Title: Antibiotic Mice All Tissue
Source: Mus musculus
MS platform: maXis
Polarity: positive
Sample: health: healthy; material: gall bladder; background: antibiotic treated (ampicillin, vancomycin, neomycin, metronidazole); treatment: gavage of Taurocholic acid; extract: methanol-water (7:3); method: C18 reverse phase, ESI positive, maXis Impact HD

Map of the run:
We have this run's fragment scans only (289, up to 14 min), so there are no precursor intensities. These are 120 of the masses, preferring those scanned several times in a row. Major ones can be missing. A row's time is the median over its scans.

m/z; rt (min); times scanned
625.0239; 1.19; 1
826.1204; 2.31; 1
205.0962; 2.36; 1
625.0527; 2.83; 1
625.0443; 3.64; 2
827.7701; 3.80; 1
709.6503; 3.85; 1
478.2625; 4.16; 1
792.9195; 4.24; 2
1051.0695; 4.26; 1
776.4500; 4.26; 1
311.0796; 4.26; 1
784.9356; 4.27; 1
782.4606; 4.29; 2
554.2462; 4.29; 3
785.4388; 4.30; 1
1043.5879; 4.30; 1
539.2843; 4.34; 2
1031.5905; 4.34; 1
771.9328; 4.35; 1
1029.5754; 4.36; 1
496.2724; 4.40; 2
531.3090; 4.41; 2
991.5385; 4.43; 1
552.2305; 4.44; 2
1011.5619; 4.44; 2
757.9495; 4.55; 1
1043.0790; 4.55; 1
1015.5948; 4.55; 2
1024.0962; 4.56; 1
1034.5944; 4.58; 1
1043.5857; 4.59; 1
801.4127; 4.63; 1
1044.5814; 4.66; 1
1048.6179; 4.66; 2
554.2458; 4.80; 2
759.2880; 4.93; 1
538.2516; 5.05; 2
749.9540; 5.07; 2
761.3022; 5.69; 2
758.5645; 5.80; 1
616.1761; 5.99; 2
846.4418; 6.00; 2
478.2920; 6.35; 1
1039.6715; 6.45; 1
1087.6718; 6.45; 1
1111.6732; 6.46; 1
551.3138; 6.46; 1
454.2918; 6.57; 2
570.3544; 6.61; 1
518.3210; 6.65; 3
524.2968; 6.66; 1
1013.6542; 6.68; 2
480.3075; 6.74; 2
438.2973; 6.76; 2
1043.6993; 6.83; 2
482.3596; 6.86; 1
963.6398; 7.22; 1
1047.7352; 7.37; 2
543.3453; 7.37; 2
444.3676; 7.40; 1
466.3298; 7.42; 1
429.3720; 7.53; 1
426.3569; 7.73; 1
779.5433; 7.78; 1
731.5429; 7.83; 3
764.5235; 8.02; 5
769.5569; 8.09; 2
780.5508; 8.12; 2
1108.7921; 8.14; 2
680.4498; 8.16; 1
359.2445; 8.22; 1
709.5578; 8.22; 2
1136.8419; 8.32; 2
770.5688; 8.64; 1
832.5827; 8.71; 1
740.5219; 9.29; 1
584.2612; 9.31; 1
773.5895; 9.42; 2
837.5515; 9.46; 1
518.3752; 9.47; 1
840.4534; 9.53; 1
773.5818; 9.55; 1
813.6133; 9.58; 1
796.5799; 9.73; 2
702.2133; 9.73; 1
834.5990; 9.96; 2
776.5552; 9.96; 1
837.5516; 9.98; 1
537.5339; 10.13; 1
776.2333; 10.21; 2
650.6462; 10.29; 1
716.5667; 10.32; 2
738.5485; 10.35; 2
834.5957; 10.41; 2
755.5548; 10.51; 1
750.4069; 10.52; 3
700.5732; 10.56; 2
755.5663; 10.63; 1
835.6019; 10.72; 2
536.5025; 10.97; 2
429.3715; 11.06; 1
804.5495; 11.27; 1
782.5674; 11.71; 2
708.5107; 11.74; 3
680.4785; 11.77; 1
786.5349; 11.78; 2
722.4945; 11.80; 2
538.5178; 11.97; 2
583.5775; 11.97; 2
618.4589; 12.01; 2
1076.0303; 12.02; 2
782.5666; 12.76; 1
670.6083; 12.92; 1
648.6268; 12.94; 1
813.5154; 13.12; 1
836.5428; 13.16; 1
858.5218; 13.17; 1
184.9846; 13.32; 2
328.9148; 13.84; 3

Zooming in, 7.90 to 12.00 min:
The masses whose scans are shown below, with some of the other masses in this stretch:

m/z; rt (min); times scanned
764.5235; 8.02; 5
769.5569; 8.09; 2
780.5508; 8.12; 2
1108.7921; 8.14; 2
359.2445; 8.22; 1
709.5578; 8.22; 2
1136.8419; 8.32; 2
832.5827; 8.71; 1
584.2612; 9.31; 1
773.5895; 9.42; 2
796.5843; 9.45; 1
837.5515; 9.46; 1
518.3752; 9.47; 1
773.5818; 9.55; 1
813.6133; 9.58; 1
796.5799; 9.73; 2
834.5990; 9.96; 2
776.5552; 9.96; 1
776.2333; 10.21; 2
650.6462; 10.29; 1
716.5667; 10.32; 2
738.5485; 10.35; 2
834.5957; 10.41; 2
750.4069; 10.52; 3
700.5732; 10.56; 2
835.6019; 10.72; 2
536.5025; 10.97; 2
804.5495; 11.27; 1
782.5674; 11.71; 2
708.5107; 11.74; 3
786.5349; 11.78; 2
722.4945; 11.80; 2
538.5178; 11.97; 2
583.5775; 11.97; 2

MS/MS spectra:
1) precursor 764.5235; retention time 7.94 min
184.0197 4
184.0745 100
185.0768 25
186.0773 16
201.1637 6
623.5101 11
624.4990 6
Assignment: Composition C43H75NO8P+; not identified further. (p = 0.99).
Peak assignments: 201.1637: C15H21+; 623.5101: C38H72O4P+

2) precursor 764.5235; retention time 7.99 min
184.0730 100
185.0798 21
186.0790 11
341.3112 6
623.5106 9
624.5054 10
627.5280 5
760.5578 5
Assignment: Composition C43H75NO8P+; not identified further. (p = 0.99).
Peak assignments: 185.0798: C9H13O4+; 623.5106: C38H72O4P+; 627.5280: C41H71O4+

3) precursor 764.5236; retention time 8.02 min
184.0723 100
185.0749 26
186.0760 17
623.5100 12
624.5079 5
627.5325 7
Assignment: Composition C43H75NO8P+; not identified further. (p = 0.99). Class: Glycerophospholipids.
Peak assignments: 624.5079: C37H71NO4P+; 627.5325: C41H71O4+

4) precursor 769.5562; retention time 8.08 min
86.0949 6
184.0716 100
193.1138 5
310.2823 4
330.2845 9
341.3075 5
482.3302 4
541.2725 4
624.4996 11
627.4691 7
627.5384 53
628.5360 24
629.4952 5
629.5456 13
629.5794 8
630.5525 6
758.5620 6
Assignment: Best ion formula, uncertain: C43H79NO8P+. The selected precursor is its M+1 isotope peak. (p = 0.75)

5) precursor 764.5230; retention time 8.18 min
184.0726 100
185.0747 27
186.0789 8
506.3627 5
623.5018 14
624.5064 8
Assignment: Composition C43H75NO8P+; not identified further. (p = 0.99).
Peak assignments: 623.5018: C41H67O4+; 624.5064: C37H71NO4P+

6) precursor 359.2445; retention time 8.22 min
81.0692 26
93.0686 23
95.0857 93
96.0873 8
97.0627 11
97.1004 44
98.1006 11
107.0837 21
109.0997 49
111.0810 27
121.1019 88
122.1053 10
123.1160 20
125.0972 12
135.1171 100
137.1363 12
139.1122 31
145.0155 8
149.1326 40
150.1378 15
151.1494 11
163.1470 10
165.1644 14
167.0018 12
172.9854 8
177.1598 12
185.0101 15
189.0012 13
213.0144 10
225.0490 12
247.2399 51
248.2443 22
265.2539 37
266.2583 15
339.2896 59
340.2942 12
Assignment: Fragments with one fitting formula: 163.1470 C12H19+, 149.1326 C11H17+, 135.1171 C10H15+, 123.1160 C9H15+, 111.0810 C7H11O+, 97.1004 C7H13+, 95.0857 C7H11+, 81.0692 C6H9+.

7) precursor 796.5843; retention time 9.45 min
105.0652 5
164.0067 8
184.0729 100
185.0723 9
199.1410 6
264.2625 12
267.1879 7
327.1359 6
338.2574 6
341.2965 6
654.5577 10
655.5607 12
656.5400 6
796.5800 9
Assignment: Composition C45H83NO8P+; not identified further. (p = 1.00).
Peak assignments: 654.5577: C39H77NO4P+; 655.5607: C43H75O4+; 796.5800: C45H83NO8P+ (precursor)

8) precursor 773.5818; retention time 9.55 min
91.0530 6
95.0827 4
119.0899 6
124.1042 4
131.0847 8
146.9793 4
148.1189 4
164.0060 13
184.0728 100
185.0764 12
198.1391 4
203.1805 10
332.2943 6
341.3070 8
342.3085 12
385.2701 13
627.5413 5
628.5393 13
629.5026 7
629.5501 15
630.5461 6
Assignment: Likely formula C42H78NO8P ([M+NH4]+, ion C42H82N2O8P+). (p = 0.76).
Peak assignments: 91.0530: C7H7+; 131.0847: C10H11+; 332.2943: C22H38NO+; 628.5393: C37H75NO4P+

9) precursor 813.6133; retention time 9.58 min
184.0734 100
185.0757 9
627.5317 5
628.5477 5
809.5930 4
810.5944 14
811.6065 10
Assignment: Best ion formula, uncertain: C45H86N2O8P+. Another ion of the same compound would help confirm this. (p = 0.73)

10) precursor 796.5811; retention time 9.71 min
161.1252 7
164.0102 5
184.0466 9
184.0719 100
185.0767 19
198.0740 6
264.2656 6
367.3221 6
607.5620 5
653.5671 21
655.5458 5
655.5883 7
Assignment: Composition C45H83NO8P+; not identified further. (p = 0.98).
Peak assignments: 164.0102: C4H7NO4P+; 198.0740: C9H12NO4+; 264.2656: C18H34N+; 607.5620: C39H75O4+

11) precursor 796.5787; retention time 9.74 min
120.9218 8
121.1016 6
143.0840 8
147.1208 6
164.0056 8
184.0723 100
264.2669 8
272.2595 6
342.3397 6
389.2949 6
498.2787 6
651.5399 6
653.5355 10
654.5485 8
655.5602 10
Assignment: Composition C45H83NO8P+; not identified further. A better scan would help confirm this. (p = 0.91).
Peak assignments: 121.1016: C9H13+; 143.0840: C11H11+; 264.2669: C18H34N+; 655.5602: C43H75O4+

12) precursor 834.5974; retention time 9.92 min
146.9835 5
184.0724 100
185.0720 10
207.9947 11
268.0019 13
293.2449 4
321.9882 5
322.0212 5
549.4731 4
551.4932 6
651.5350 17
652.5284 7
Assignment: Likely formula C48H84NO8P ([M+H]+, ion C48H85NO8P+). (p = 0.92).
Peak assignments: 146.9835: C4H4O4P+; 293.2449: C19H33O2+

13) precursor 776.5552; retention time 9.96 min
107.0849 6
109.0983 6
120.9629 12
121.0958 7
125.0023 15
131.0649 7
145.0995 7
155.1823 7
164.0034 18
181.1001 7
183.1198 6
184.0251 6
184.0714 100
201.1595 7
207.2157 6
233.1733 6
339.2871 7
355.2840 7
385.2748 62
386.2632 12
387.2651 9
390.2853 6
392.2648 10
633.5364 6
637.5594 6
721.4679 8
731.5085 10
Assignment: Best ion formula, uncertain: C45H79NO7P+. (p = 0.61). Class: Glycerophospholipids.
Peak assignments: 107.0849: C8H11+; 145.0995: C11H13+; 181.1001: C14H13+; 233.1733: C12H25O4+; 339.2871: C21H39O3+; 355.2840: C21H39O4+; 386.2632: C17H41NO6P+; 633.5364: C40H74O3P+

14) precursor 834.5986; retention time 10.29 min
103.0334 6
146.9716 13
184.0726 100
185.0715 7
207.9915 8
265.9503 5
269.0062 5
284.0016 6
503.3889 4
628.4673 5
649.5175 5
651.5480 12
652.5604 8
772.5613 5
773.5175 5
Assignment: phosphatidylcholine; PC 40:6; C48H84NO8P; [M+H]+.
Peak assignments: 146.9716: C3H2NO4P+•; 628.4673: C35H67NO6P+; 772.5613: C46H79NO6P+ (C2H6O2 lost)

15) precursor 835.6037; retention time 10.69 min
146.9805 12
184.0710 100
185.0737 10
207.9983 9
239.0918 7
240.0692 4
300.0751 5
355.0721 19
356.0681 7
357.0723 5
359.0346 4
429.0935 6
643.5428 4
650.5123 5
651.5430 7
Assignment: Best ion formula, uncertain: C48H85NO8P+. The selected precursor is its M+1 isotope peak. (p = 0.67)

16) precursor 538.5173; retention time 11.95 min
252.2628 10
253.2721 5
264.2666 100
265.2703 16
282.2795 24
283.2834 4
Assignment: The fragments point to ceramide: Cer 18:1;O2/16:0, C34H67NO3, [M+H]+.
Peak assignments: 264.2666: C18H34N+; 282.2795: C18H36NO+

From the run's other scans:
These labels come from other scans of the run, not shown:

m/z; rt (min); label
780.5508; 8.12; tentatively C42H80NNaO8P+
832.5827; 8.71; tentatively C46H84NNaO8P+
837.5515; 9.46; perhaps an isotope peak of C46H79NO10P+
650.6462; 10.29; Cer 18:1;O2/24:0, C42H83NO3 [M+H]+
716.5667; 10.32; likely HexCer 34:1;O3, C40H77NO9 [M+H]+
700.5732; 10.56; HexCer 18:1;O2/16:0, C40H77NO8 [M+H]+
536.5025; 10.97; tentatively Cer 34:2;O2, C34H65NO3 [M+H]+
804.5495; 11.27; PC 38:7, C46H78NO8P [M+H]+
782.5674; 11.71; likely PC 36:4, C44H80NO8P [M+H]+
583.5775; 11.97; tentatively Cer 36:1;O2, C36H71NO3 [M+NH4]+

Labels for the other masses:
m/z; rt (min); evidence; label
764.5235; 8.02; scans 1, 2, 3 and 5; C43H75NO8P+
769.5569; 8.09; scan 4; perhaps an isotope peak of C43H79NO8P+
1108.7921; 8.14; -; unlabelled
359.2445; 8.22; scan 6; unlabelled
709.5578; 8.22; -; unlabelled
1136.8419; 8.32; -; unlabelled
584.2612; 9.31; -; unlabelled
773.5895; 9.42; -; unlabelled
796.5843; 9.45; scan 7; C45H83NO8P+
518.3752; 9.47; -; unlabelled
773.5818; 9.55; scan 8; probably C42H78NO8P [M+NH4]+
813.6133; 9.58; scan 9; tentatively C45H86N2O8P+
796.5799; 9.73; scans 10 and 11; C45H83NO8P+
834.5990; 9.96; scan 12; probably C48H84NO8P [M+H]+
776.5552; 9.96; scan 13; tentatively C45H79NO7P+
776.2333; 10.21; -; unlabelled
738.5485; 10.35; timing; probably [M+Na]+ of the molecule that gives 716.5667 (likely HexCer 34:1;O3)
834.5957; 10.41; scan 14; PC 40:6, C48H84NO8P [M+H]+
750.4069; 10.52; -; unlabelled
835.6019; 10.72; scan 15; perhaps an isotope peak of C48H85NO8P+
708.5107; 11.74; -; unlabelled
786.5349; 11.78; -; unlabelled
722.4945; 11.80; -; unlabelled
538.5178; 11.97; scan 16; Cer 18:1;O2/16:0, C34H67NO3 [M+H]+

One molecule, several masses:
- At 10.32 min, 2 masses probably come from one molecule, likely HexCer 34:1;O3 (C40H77NO9): 716.5667 [M+H]+ and 738.5485 [M+Na]+.